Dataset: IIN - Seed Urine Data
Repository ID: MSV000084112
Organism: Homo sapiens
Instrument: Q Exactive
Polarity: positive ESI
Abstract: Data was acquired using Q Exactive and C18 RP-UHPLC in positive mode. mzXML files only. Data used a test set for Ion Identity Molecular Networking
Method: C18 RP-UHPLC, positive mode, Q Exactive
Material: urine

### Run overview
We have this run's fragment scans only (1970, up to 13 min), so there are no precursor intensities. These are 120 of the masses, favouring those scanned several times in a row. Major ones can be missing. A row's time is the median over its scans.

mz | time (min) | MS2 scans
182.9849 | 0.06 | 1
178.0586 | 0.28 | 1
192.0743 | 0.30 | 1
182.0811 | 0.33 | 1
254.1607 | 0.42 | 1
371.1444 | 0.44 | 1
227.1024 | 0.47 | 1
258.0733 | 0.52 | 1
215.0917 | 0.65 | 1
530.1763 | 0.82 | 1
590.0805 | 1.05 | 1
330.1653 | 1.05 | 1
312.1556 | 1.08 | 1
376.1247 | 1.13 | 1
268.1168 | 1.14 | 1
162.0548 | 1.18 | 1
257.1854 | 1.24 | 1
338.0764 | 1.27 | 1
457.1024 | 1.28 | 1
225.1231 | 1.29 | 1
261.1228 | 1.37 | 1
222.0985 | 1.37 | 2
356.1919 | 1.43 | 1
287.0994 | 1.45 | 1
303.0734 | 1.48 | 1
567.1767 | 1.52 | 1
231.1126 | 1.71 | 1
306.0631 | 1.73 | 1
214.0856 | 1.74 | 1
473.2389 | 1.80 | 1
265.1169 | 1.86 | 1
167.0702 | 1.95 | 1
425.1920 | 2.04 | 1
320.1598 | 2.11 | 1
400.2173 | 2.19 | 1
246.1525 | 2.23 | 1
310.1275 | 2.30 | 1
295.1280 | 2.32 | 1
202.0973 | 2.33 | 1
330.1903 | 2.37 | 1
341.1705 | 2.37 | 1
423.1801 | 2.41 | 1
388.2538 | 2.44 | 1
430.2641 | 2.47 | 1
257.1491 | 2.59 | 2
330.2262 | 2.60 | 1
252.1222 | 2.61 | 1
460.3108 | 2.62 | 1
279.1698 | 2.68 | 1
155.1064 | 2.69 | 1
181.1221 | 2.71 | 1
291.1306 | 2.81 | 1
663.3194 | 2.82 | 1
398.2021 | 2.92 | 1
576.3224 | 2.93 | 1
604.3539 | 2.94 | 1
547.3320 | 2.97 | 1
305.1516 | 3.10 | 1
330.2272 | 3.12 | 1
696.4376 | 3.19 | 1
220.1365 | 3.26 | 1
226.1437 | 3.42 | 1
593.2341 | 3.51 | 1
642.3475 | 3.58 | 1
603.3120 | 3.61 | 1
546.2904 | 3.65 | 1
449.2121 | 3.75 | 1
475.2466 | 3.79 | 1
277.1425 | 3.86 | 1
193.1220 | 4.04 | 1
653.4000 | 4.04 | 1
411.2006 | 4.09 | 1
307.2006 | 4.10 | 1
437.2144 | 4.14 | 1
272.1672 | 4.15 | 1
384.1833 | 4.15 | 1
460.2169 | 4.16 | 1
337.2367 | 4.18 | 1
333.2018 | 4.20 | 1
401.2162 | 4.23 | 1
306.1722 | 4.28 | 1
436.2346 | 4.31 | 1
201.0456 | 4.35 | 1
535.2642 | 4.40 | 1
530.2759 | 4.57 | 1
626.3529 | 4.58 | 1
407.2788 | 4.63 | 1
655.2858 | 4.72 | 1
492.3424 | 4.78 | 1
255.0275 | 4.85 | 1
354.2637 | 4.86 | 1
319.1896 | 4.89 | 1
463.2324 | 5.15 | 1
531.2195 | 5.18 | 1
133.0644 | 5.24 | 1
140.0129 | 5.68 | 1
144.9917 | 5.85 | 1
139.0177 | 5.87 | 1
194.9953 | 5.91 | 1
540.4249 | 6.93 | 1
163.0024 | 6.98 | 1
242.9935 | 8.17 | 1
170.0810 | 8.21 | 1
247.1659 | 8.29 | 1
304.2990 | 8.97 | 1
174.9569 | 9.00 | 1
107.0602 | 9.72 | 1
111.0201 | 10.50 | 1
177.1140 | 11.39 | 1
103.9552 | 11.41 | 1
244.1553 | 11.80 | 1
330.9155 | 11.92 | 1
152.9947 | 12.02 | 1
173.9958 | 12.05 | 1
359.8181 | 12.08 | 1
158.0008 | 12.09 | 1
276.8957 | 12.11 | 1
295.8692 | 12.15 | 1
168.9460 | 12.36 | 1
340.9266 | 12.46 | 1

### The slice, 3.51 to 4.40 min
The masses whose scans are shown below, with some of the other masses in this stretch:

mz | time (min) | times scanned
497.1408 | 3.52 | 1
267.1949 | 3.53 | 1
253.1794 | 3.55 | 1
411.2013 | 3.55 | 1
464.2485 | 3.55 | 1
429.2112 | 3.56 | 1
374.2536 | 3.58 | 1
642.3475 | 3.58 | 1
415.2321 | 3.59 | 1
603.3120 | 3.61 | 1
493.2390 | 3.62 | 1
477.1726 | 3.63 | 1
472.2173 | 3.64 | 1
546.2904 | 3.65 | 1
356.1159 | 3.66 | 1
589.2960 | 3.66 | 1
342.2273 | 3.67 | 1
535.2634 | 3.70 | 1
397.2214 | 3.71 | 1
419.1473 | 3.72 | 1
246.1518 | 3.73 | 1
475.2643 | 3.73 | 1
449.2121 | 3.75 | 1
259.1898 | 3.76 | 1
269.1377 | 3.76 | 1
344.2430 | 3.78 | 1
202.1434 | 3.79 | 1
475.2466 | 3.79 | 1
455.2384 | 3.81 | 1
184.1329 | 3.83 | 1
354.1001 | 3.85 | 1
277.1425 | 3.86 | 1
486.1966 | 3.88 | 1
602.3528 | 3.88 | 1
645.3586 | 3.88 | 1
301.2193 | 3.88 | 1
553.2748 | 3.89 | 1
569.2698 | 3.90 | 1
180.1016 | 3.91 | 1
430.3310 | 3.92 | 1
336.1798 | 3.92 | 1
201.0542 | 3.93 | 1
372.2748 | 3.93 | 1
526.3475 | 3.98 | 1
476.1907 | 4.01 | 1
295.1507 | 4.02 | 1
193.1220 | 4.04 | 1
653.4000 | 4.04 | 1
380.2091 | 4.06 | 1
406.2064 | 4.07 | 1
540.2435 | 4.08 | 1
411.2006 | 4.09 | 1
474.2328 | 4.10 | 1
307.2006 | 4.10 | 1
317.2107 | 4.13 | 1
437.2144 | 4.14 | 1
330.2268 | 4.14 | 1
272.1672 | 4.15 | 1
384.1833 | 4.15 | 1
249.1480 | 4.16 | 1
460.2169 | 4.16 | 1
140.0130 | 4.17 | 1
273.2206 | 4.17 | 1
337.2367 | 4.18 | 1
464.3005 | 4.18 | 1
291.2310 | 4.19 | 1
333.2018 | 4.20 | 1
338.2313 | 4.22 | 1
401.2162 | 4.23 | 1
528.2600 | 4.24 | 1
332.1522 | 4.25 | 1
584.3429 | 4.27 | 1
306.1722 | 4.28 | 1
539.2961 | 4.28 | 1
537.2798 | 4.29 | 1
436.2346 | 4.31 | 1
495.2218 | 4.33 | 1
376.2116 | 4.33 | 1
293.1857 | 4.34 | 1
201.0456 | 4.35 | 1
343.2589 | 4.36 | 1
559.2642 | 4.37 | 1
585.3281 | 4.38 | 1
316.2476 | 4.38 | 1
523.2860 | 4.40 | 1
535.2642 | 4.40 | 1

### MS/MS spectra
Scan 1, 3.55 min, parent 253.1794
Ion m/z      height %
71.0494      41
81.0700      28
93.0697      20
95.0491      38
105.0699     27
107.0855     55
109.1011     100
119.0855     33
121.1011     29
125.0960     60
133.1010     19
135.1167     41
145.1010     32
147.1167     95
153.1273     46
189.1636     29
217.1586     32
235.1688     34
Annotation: Composition C15H25O3+; not identified further. (p = 1.00).
Peaks: 71.0494 C4H7O+; 81.0700 C6H9+; 93.0697 C7H9+; 95.0491 C6H7O+; 105.0699 C8H9+; 107.0855 C8H11+; 109.1011 C8H13+; 119.0855 C9H11+; 121.1011 C9H13+; 125.0960 C8H13O+; 133.1010 C10H13+; 135.1167 C10H15+; 147.1167 C11H15+; 153.1273 C10H17O+; 189.1636 C14H21+ loss of CH2O2 + H2O; 217.1586 C15H21O+ loss of 2 H2O; 235.1688 C15H23O2+ loss of H2O

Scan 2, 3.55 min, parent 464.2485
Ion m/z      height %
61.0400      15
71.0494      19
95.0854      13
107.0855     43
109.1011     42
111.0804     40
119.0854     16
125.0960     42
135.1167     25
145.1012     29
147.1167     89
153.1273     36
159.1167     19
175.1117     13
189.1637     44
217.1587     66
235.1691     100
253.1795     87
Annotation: C21H38NO10+; most likely C21H34O10 as [M+NH4]+. No structure assigned. (p = 0.97).
Peaks: 71.0494 C4H7O+; 95.0854 C7H11+; 107.0855 C8H11+; 109.1011 C8H13+; 111.0804 C7H11O+; 119.0854 C9H11+; 125.0960 C8H13O+; 135.1167 C10H15+; 145.1012 C11H13+; 147.1167 C11H15+; 153.1273 C10H17O+; 159.1167 C12H15+; 175.1117 C12H15O+; 189.1637 C14H21+; 217.1587 C15H21O+; 235.1691 C15H23O2+; 253.1795 C15H25O3+

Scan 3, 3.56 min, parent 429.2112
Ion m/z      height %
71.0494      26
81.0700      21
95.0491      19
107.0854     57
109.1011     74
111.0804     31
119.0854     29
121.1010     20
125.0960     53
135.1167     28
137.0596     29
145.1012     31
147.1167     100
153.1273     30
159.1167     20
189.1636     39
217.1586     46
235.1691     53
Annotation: Elutes with scan 2, and the two masses fit one molecule, C21H34O10, as [M+NH4]+ there and [M+H-H2O]+ here. The ion is then C21H33O9+.
Peaks: 71.0494 C4H7O+; 81.0700 C6H9+; 95.0491 C6H7O+; 107.0854 C8H11+; 109.1011 C8H13+; 111.0804 C7H11O+; 119.0854 C9H11+; 121.1010 C9H13+; 125.0960 C8H13O+; 135.1167 C10H15+; 137.0596 C8H9O2+; 145.1012 C11H13+; 147.1167 C11H15+; 153.1273 C10H17O+; 159.1167 C12H15+; 189.1636 C14H21+; 217.1586 C15H21O+; 235.1691 C15H23O2+

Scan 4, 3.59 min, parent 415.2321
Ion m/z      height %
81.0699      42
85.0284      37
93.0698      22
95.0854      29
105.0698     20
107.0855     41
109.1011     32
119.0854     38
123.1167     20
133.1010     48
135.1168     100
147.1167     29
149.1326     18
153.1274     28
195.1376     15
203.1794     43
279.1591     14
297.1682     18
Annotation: Composition C21H35O8+; not identified further. (p = 0.99).
Peaks: 81.0699 C6H9+; 85.0284 C4H5O2+; 93.0698 C7H9+; 95.0854 C7H11+; 105.0698 C8H9+; 107.0855 C8H11+; 109.1011 C8H13+; 119.0854 C9H11+; 123.1167 C9H15+; 133.1010 C10H13+; 135.1168 C10H15+; 147.1167 C11H15+; 149.1326 C11H17+; 153.1274 C10H17O+; 195.1376 C12H19O2+; 203.1794 C15H23+; 279.1591 C16H23O4+

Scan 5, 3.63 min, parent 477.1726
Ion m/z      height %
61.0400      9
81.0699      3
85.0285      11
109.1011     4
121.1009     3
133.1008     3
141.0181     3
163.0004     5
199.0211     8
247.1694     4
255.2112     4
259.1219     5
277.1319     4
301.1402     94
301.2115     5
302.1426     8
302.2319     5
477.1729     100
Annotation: C22H30NaO10+; most likely C22H30O10 as [M+Na]+. No structure assigned. (p = 0.93).
Peaks: 85.0285 C4H5O2+; 109.1011 C8H13+; 163.0004 C6H4NaO4+; 199.0211 C6H8NaO6+; 247.1694 C16H23O2+; 301.1402 C16H22NaO4+; 477.1729 C22H30NaO10+ (precursor)

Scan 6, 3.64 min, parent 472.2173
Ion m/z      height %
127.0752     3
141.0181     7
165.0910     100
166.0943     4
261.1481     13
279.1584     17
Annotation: Elutes with scan 5, and the two masses fit one molecule, C22H30O10, as [M+Na]+ there and [M+NH4]+ here. [M+NH4]+ of C22H30O10; probably alpha-CEHC glucuronide, Cc1c(C)c2c(c(C)c1OC1OC(C(=O)O)C(O)C(O)C1O)CCC(C)(CCC(=O)O)O2 or a near isomer. (p = 0.86).
Peaks: 141.0181 C6H5O4+; 165.0910 C10H13O2+; 261.1481 C16H21O3+; 279.1584 C16H23O4+
Structure candidates for C22H30O10 [M+NH4]+, most likely first: 0.36 alpha-CEHC glucuronide, Cc1c(C)c2c(c(C)c1OC1OC(C(=O)O)C(O)C(O)C1O)CCC(C)(CCC(=O)O)O2; 0.64 other

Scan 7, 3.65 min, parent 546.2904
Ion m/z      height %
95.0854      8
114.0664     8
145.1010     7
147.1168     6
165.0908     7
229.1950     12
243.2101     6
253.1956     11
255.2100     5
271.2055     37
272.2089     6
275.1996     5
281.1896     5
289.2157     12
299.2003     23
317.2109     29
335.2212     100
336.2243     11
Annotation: C26H44NO11+; most likely C26H40O11 as [M+NH4]+. No structure assigned. (p = 0.98).
Peaks: 95.0854 C7H11+; 145.1010 C11H13+; 147.1168 C11H15+; 165.0908 C10H13O2+; 229.1950 C17H25+; 243.2101 C18H27+; 253.1956 C19H25+; 255.2100 C19H27+; 271.2055 C19H27O+; 275.1996 C18H27O2+; 281.1896 C20H25O+; 289.2157 C19H29O2+; 299.2003 C20H27O2+; 317.2109 C20H29O3+; 335.2212 C20H31O4+

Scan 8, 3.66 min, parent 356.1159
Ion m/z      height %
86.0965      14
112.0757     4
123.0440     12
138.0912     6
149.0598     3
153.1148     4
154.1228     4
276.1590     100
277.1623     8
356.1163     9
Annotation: C16H22NO6S+; most likely C16H21NO6S as [M+H]+. No structure assigned. (p = 0.94).
Peaks: 86.0965 C5H12N+; 123.0440 C7H7O2+; 138.0912 C8H12NO+; 276.1590 C16H22NO3+ loss of SO3; 356.1163 C16H22NO6S+ (precursor)
Structure candidates for C16H21NO6S [M+H]+, most likely first: 0.09 O=C(C=CCCc1ccc(OS(=O)(=O)O)c(O)c1)N1CCCCC1 (in silico); 0.06 O=C(C=CCCc1ccc(O)c(OS(=O)(=O)O)c1)N1CCCCC1 (in silico); 0.85 other

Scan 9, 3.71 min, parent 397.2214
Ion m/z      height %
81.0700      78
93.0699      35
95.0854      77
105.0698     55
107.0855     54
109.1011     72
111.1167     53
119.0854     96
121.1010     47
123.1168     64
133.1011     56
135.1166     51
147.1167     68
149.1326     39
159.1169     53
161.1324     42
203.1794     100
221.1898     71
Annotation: Composition C21H33O7+; not identified further. (p = 1.00).
Peaks: 81.0700 C6H9+; 93.0699 C7H9+; 95.0854 C7H11+; 105.0698 C8H9+; 107.0855 C8H11+; 109.1011 C8H13+; 111.1167 C8H15+; 119.0854 C9H11+; 121.1010 C9H13+; 123.1168 C9H15+; 133.1011 C10H13+; 135.1166 C10H15+; 147.1167 C11H15+; 149.1326 C11H17+; 159.1169 C12H15+; 161.1324 C12H17+; 203.1794 C15H23+; 221.1898 C15H25O+

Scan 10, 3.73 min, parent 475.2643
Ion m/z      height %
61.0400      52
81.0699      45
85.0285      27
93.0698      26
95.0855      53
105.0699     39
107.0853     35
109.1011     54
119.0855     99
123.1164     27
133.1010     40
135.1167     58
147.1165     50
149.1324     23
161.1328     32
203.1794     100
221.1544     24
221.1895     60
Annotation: Composition C22H39N2O9+; not identified further. This ion alone may not settle the call. (p = 0.94).
Peaks: 81.0699 C6H9+; 85.0285 C4H5O2+; 93.0698 C7H9+; 95.0855 C7H11+; 105.0699 C8H9+; 107.0853 C8H11+; 109.1011 C8H13+; 119.0855 C9H11+; 123.1164 C9H15+; 133.1010 C10H13+; 135.1167 C10H15+; 147.1165 C11H15+; 149.1324 C11H17+; 161.1328 C12H17+; 203.1794 C15H23+; 221.1544 C14H21O2+; 221.1895 C15H25O+

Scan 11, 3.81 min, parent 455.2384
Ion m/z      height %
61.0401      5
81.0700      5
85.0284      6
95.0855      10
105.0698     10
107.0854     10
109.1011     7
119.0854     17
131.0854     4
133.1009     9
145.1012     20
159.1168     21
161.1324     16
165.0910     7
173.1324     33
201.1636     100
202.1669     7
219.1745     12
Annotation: Best ion formula, uncertain: C22H35N2O8+. This ion alone may not settle the call. (p = 0.64).
Peaks: 81.0700 C6H9+; 85.0284 C4H5O2+; 95.0855 C7H11+; 105.0698 C8H9+; 107.0854 C8H11+; 109.1011 C8H13+; 119.0854 C9H11+; 131.0854 C10H11+; 133.1009 C10H13+; 145.1012 C11H13+; 159.1168 C12H15+; 161.1324 C12H17+; 165.0910 C10H13O2+; 173.1324 C13H17+; 201.1636 C15H21+; 219.1745 C15H23O+

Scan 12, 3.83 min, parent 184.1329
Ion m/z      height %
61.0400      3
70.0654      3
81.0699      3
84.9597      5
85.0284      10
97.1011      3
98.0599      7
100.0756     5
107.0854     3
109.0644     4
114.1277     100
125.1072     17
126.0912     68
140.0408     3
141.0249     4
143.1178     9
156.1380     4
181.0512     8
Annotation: Composition C10H18NO2+; not identified further. (p = 0.99).
Peaks: 85.0284 C4H5O2+ loss of C6H13N; 98.0599 C5H8NO+ loss of C5H10O; 100.0756 C5H10NO+ loss of C5H8O; 109.0644 C7H9O+ loss of C3H9NO; 114.1277 C7H16N+ loss of C3H2O2; 126.0912 C7H12NO+ loss of C3H6O; 156.1380 C9H18NO+ loss of CO
Structure candidates for C10H19NO3 [M+H-H2O]+, most likely first: 0.29 N-Acetylaminooctanoic acid, CCCCCCC(NC(C)=O)C(=O)O; 0.71 other

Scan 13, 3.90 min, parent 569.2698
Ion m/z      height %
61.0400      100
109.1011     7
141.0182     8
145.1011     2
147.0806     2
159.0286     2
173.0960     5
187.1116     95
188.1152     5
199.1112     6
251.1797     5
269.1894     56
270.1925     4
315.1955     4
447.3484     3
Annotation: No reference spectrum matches. Formula candidates: C27H41N2O11+, score 0.44. Small ions: 141.0182 C6H5O4+, 109.1011 C8H13+.

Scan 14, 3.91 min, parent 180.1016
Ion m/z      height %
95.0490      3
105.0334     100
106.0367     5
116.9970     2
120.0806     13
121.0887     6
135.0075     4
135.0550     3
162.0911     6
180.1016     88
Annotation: Composition C10H14NO2+; not identified further. (p = 1.00).
Peaks: 105.0334 C7H5O+ loss of C3H9NO; 120.0806 C8H10N+ loss of C2H4O2; 162.0911 C10H12NO+ loss of H2O; 180.1016 C10H14NO2+ (precursor)

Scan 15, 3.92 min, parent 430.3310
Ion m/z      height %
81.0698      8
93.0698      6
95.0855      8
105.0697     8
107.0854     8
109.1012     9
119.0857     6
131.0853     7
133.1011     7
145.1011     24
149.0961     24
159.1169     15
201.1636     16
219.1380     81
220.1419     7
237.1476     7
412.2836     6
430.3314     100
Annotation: Composition C27H44NO3+; not identified further. (p = 1.00).
Peaks: 81.0698 C6H9+; 93.0698 C7H9+; 95.0855 C7H11+; 105.0697 C8H9+; 107.0854 C8H11+; 109.1012 C8H13+; 119.0857 C9H11+; 131.0853 C10H11+; 133.1011 C10H13+; 145.1011 C11H13+; 149.0961 C10H13O+; 159.1169 C12H15+; 201.1636 C15H21+; 219.1380 C14H19O2+; 237.1476 C14H21O3+; 430.3314 C27H44NO3+ (precursor)

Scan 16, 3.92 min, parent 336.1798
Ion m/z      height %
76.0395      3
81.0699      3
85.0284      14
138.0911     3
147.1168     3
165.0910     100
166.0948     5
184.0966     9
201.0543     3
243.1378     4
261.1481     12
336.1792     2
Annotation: Composition C18H26NO5+; not identified further. (p = 1.00).
Peaks: 85.0284 C4H5O2+; 165.0910 C10H13O2+; 184.0966 C9H14NO3+; 261.1481 C16H21O3+ loss of C2H5NO2; 336.1792 C18H26NO5+ (precursor)

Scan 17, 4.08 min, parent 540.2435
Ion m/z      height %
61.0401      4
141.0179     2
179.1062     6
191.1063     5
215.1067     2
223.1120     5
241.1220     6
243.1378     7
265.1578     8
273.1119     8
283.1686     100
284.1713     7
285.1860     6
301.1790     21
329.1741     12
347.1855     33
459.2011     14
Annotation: Best ion formula, uncertain: C26H38NO11+. (p = 0.70).
Peaks: 179.1062 C11H15O2+; 191.1063 C12H15O2+; 223.1120 C16H15O+; 241.1220 C16H17O2+; 243.1378 C16H19O2+; 265.1578 C19H21O+; 273.1119 C16H17O4+; 283.1686 C19H23O2+; 301.1790 C19H25O3+; 329.1741 C20H25O4+; 347.1855 C20H27O5+; 459.2011 C25H31O8+

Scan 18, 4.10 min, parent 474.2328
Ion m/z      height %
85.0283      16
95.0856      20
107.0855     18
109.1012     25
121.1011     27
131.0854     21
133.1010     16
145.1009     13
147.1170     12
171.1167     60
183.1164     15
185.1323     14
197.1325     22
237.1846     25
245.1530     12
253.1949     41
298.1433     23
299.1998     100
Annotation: C22H36NO10+; most likely C22H32O10 as [M+NH4]+. No structure assigned. This scan alone may not settle the call. (p = 0.87).
Peaks: 85.0283 C4H5O2+; 95.0856 C7H11+; 107.0855 C8H11+; 109.1012 C8H13+; 121.1011 C9H13+; 131.0854 C10H11+; 133.1010 C10H13+; 145.1009 C11H13+; 147.1170 C11H15+; 171.1167 C13H15+; 183.1164 C14H15+; 185.1323 C14H17+; 197.1325 C15H17+; 237.1846 C15H25O2+; 245.1530 C16H21O2+; 253.1949 C19H25+; 299.1998 C20H27O2+

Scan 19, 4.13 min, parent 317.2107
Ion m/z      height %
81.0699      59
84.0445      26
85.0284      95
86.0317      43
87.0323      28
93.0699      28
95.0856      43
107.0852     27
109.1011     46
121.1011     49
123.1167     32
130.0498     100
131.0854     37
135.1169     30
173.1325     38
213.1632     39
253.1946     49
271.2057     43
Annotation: C20H29O3+; most likely C20H28O3 as [M+H]+. No structure assigned. (p = 0.84).
Peaks: 81.0699 C6H9+; 85.0284 C4H5O2+; 93.0699 C7H9+; 95.0856 C7H11+; 107.0852 C8H11+; 109.1011 C8H13+; 121.1011 C9H13+; 123.1167 C9H15+; 131.0854 C10H11+; 135.1169 C10H15+; 173.1325 C13H17+; 213.1632 C16H21+; 253.1946 C19H25+ loss of CH2O2 + H2O; 271.2057 C19H27O+ loss of CH2O2
Structure candidates for C20H28O3 [M+H]+, most likely first: 0.22 C=CC1(C)CC2CCC3C(C)(C(=O)O)CCCC3(C)C2=CC1=O; 0.09 CC(C)(O)c1ccc2c(c1)CCC1C(C)(C(=O)O)CCCC21C; 0.09 12-hydroxy-kaura-9(11),16-dien-18-oic acid, C=C1CC23CCC4C(C)(C(=O)O)CCCC4(C)C2=CC(O)C1C3; 0.04 hydroxyretinoate, CC(C=CC1=C(C)C(O)CCC1(C)C)=CC=CC(C)=CC(=O)O; 0.56 other

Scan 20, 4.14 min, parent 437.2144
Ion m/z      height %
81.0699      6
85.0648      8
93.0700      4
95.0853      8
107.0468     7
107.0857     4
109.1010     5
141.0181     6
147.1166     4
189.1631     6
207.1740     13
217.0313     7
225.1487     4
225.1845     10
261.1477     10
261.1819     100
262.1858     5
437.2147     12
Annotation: C21H34NaO8+; most likely C21H34O8 as [M+Na]+. No structure assigned. (p = 0.96).
Peaks: 81.0699 C6H9+; 85.0648 C5H9O+; 95.0853 C7H11+; 107.0468 C5H8NaO+; 107.0857 C8H11+; 109.1010 C8H13+; 141.0181 C6H5O4+; 189.1631 C14H21+; 207.1740 C14H23O+; 217.0313 C6H10NaO7+; 225.1487 C13H21O3+; 225.1845 C14H25O2+; 261.1477 C16H21O3+; 261.1819 C15H26NaO2+; 437.2147 C21H34NaO8+ (precursor)

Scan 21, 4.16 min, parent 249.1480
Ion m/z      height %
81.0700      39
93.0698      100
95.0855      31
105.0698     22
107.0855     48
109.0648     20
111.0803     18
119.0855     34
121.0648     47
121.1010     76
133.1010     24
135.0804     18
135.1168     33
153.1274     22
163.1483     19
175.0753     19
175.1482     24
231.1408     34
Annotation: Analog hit: Walleminone | C=C1CC(O)C(O)C(C)C(=O)CC2C1CC2(C)C | [M+H-H2O]+ | delta +13.9793 | +O -H2. That gives C15H21O3+. The link is tentative.
Peaks: 81.0700 C6H9+; 93.0698 C7H9+; 95.0855 C7H11+; 105.0698 C8H9+; 107.0855 C8H11+; 109.0648 C7H9O+; 111.0803 C7H11O+; 119.0855 C9H11+; 121.0648 C8H9O+; 121.1010 C9H13+; 133.1010 C10H13+; 135.0804 C9H11O+; 135.1168 C10H15+; 175.0753 C11H11O2+ loss of C4H10O; 175.1482 C13H19+ loss of C2H2O3

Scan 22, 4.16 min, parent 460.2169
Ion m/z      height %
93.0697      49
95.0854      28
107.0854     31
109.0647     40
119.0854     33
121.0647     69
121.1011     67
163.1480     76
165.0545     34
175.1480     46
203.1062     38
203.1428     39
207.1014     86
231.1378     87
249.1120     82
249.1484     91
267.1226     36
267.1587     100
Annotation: C21H34NO10+; most likely C21H30O10 as [M+NH4]+. No structure assigned. (p = 0.99).
Peaks: 93.0697 C7H9+; 95.0854 C7H11+; 107.0854 C8H11+; 109.0647 C7H9O+; 119.0854 C9H11+; 121.0647 C8H9O+; 121.1011 C9H13+; 163.1480 C12H19+; 165.0545 C9H9O3+; 175.1480 C13H19+; 203.1062 C13H15O2+; 203.1428 C14H19O+; 207.1014 C12H15O3+; 231.1378 C15H19O2+; 249.1120 C14H17O4+; 249.1484 C15H21O3+; 267.1226 C14H19O5+; 267.1587 C15H23O4+

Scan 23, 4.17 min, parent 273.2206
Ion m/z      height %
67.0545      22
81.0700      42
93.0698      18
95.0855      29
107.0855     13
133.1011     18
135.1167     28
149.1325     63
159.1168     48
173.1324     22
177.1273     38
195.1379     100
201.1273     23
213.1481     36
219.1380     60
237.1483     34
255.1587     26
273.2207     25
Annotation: Composition C19H29O+; not identified further. (p = 0.97).
Peaks: 67.0545 C5H7+; 81.0700 C6H9+; 93.0698 C7H9+; 95.0855 C7H11+; 107.0855 C8H11+; 133.1011 C10H13+; 135.1167 C10H15+; 149.1325 C11H17+; 159.1168 C12H15+; 173.1324 C13H17+; 177.1273 C12H17O+ loss of C7H12; 201.1273 C14H17O+ loss of C5H12; 273.2207 C19H29O+ (precursor)

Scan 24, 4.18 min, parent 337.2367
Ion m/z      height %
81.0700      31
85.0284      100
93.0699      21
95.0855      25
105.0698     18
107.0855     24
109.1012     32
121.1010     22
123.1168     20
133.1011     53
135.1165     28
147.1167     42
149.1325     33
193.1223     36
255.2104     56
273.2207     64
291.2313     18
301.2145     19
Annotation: Composition C20H33O4+; not identified further. (p = 1.00).
Peaks: 81.0700 C6H9+; 85.0284 C4H5O2+; 93.0699 C7H9+; 95.0855 C7H11+; 105.0698 C8H9+; 107.0855 C8H11+; 109.1012 C8H13+; 121.1010 C9H13+; 123.1168 C9H15+; 133.1011 C10H13+; 135.1165 C10H15+; 147.1167 C11H15+; 149.1325 C11H17+; 193.1223 C12H17O2+; 255.2104 C19H27+; 273.2207 C19H29O+ loss of CH2O2 + H2O; 291.2313 C19H31O2+ loss of CH2O2

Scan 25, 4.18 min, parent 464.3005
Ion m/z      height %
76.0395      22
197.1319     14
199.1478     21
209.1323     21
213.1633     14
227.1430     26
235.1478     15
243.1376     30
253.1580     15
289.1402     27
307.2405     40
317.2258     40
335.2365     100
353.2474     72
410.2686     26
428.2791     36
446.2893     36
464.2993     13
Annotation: C26H42NO6+; most likely C26H41NO6 as [M+H]+. No structure assigned. (p = 0.95). Likely class: Steroids and steroid derivatives.
Peaks: 76.0395 C2H6NO2+; 197.1319 C15H17+; 199.1478 C15H19+; 209.1323 C16H17+; 213.1633 C16H21+; 227.1430 C16H19O+; 235.1478 C18H19+; 243.1376 C16H19O2+; 253.1580 C18H21O+; 317.2258 C24H29+; 335.2365 C24H31O+; 353.2474 C24H33O2+; 410.2686 C26H36NO3+ loss of 3 H2O; 428.2791 C26H38NO4+ loss of 2 H2O; 446.2893 C26H40NO5+ loss of H2O; 464.2993 C26H42NO6+ (precursor)
Structure candidates for C26H41NO6 [M+H]+, most likely first: 0.50 7-oxo-glycodeoxycholate, CC(CCC(=O)NCC(=O)O)C1CCC2C3C(=O)CC4CC(O)CCC4(C)C3CC(O)C12C; 0.50 other

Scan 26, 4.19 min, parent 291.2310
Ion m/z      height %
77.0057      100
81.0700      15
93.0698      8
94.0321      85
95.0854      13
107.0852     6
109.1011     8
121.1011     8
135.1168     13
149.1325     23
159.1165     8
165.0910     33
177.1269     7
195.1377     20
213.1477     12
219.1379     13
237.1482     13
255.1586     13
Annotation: C19H31O2+; most likely C19H30O2 as [M+H]+. No structure assigned. Some main peaks are unassigned, so the spectrum may be mixed.

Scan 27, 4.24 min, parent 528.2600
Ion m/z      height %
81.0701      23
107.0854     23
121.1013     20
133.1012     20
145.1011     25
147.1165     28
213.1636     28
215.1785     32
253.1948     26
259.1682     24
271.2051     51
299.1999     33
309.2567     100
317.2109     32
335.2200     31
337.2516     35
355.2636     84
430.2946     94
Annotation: C26H42NO8S+; most likely C26H41NO8S as [M+H]+. No structure assigned. (p = 0.80).
Peaks: 81.0701 C6H9+; 107.0854 C8H11+; 121.1013 C9H13+; 133.1012 C10H13+; 145.1011 C11H13+; 147.1165 C11H15+; 213.1636 C16H21+; 215.1785 C16H23+; 253.1948 C19H25+; 259.1682 C17H23O2+; 271.2051 C19H27O+; 299.1999 C20H27O2+; 309.2567 C23H33+; 317.2109 C20H29O3+; 337.2516 C24H33O+; 355.2636 C24H35O2+; 430.2946 C26H40NO4+ loss of H2O4S
Structure candidates for C26H41NO8S [M+H]+, most likely first: 0.12 CC(CCC(=O)NCC(=O)O)C1CCC2C3CCC4CC(OS(=O)(=O)O)CCC4(C)C3CC(=O)C12C (in silico); 0.88 other

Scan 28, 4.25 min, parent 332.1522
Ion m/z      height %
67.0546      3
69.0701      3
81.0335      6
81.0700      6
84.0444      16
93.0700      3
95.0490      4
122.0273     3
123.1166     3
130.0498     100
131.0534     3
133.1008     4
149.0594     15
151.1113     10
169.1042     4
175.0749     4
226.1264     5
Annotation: C15H26NO5S+; most likely C15H25NO5S as [M+H]+. No structure assigned. (p = 0.97).
Peaks: 81.0335 C5H5O+; 81.0700 C6H9+; 84.0444 C4H6NO+; 95.0490 C6H7O+; 130.0498 C5H8NO3+; 149.0594 C9H9O2+; 151.1113 C10H15O+; 175.0749 C11H11O2+; 226.1264 C12H20NOS+

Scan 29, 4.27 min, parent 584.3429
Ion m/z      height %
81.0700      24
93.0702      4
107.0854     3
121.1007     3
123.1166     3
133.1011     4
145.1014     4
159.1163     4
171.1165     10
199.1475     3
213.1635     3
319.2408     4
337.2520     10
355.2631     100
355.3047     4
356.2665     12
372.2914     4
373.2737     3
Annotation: C30H50NO10+; most likely C30H46O10 as [M+NH4]+. No structure assigned. (p = 0.71).
Peaks: 81.0700 C6H9+; 133.1011 C10H13+; 145.1014 C11H13+; 159.1163 C12H15+; 171.1165 C13H15+; 355.2631 C24H35O2+

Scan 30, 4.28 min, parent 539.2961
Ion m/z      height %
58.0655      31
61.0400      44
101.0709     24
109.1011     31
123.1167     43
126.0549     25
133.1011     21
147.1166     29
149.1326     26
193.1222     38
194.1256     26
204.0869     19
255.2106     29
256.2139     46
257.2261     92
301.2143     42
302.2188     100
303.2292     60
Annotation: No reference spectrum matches. Formula: undetermined. Small ions: 149.1326 C11H17+, 147.1166 C11H15+, 133.1011 C10H13+, 126.0549 C6H8NO2+, 123.1167 C9H15+, 109.1011 C8H13+, 101.0709 C4H9N2O+, 58.0655 C3H8N+.

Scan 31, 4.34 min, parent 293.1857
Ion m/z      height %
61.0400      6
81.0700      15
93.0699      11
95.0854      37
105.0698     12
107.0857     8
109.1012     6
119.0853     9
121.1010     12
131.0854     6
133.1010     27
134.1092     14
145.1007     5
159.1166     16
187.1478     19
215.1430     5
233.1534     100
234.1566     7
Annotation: Best ion formula, uncertain: C16H25N2O3+. (p = 0.78).
Peaks: 81.0700 C6H9+; 93.0699 C7H9+; 95.0854 C7H11+; 105.0698 C8H9+; 107.0857 C8H11+; 109.1012 C8H13+; 119.0853 C9H11+; 121.1010 C9H13+; 131.0854 C10H11+; 133.1010 C10H13+; 134.1092 C10H14+•; 145.1007 C11H13+; 159.1166 C12H15+; 187.1478 C14H19+; 215.1430 C15H19O+ loss of CH6N2O2; 233.1534 C15H21O2+ loss of CH4N2O

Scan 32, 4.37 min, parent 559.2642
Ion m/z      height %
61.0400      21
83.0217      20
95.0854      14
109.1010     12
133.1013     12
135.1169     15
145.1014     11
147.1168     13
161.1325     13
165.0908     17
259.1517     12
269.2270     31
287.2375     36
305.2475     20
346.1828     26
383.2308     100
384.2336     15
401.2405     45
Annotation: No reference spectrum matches. Formula: undetermined. Small ions: 161.1325 C12H17+, 147.1168 C11H15+, 145.1014 C11H13+, 135.1169 C10H15+, 133.1013 C10H13+, 109.1010 C8H13+, 95.0854 C7H11+.

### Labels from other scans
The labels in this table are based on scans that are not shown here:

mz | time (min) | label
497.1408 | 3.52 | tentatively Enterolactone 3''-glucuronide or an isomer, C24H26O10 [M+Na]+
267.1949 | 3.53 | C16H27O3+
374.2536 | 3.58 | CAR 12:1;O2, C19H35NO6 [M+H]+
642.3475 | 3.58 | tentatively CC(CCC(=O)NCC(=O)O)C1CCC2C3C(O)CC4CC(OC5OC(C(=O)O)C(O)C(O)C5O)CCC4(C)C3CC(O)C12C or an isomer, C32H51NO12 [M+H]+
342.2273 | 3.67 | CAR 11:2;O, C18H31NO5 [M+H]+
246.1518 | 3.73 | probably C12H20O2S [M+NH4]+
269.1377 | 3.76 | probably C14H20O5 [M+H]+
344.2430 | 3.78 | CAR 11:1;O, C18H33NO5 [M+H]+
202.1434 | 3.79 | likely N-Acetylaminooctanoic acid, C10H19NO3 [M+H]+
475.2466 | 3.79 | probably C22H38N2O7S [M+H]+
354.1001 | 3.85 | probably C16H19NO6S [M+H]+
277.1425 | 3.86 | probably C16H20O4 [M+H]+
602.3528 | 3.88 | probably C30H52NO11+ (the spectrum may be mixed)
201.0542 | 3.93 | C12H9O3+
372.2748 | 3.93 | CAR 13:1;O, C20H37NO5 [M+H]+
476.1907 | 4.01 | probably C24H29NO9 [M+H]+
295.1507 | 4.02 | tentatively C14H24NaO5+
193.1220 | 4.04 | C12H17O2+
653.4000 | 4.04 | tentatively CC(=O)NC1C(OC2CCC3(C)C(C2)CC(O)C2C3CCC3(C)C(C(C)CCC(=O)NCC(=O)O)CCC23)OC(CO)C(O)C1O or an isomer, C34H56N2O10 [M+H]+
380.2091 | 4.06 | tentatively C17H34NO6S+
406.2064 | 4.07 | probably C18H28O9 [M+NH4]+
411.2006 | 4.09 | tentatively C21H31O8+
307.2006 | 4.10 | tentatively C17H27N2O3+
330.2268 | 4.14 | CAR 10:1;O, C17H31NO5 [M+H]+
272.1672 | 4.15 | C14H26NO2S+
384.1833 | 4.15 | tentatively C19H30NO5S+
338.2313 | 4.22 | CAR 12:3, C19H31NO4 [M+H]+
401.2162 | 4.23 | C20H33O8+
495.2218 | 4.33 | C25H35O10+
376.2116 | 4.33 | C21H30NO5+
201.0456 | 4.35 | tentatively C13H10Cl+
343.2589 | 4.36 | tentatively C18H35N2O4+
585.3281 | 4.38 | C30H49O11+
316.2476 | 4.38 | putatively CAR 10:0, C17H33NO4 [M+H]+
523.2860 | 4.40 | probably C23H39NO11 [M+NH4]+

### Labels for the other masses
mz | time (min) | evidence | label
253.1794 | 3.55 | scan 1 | C15H25O3+
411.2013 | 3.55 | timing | probably [M+H-2H2O]+ of the molecule that gives 464.2485 (C21H34O10)
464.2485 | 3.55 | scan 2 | probably C21H34O10 [M+NH4]+
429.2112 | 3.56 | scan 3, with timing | probably [M+H-H2O]+ of the molecule that gives 464.2485 (C21H34O10)
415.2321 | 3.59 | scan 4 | C21H35O8+
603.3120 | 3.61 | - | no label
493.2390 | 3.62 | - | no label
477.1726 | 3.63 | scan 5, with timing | probably [M+Na]+ of the molecule that gives 472.2173 (likely alpha-CEHC glucuronide or an isomer)
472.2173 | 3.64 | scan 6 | likely alpha-CEHC glucuronide or an isomer, C22H30O10 [M+NH4]+
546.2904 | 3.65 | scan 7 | probably C26H40O11 [M+NH4]+
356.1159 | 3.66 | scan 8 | probably C16H21NO6S [M+H]+
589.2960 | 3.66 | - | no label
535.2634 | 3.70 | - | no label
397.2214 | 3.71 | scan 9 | C21H33O7+
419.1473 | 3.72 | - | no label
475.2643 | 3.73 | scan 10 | probably C22H39N2O9+
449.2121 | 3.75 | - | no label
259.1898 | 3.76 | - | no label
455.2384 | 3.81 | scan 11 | tentatively C22H35N2O8+
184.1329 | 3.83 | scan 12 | C10H18NO2+
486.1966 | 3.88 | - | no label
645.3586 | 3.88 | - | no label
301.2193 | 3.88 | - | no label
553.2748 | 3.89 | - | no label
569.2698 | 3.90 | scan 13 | no label
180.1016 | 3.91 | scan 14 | C10H14NO2+
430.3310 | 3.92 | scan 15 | C27H44NO3+
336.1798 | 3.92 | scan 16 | C18H26NO5+
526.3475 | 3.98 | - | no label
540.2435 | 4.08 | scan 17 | tentatively C26H38NO11+
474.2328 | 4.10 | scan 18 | probably C22H32O10 [M+NH4]+
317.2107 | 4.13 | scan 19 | probably C20H28O3 [M+H]+
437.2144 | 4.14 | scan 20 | probably C21H34O8 [M+Na]+
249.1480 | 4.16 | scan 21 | C15H21O3+
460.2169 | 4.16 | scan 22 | probably C21H30O10 [M+NH4]+
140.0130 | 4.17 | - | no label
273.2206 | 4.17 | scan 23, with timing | probably [M+H-H2O]+ of the molecule that gives 291.2310 (C19H30O2)
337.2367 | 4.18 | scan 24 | C20H33O4+
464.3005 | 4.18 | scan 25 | probably C26H41NO6 [M+H]+
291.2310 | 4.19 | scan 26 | probably C19H30O2 [M+H]+ (the spectrum may be mixed)
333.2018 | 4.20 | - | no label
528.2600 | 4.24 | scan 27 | probably C26H41NO8S [M+H]+
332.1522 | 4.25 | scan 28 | probably C15H25NO5S [M+H]+
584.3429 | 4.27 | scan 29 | probably C30H46O10 [M+NH4]+
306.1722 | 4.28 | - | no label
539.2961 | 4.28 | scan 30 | no label
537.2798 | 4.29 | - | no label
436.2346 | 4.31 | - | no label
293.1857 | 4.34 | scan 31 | tentatively C16H25N2O3+
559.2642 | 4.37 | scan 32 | no label
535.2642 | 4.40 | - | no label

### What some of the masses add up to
- At 3.55 min, 3 masses probably come from one molecule, C21H34O10: 464.2485 [M+NH4]+, 429.2112 [M+H-H2O]+ and 411.2013 [M+H-2H2O]+.
- At 3.64 min, 2 masses probably come from one molecule, likely alpha-CEHC glucuronide or an isomer (C22H30O10): 472.2173 [M+NH4]+ and 477.1726 [M+Na]+.
- At 4.19 min, 2 masses probably come from one molecule, C19H30O2: 291.2310 [M+H]+ and 273.2206 [M+H-H2O]+.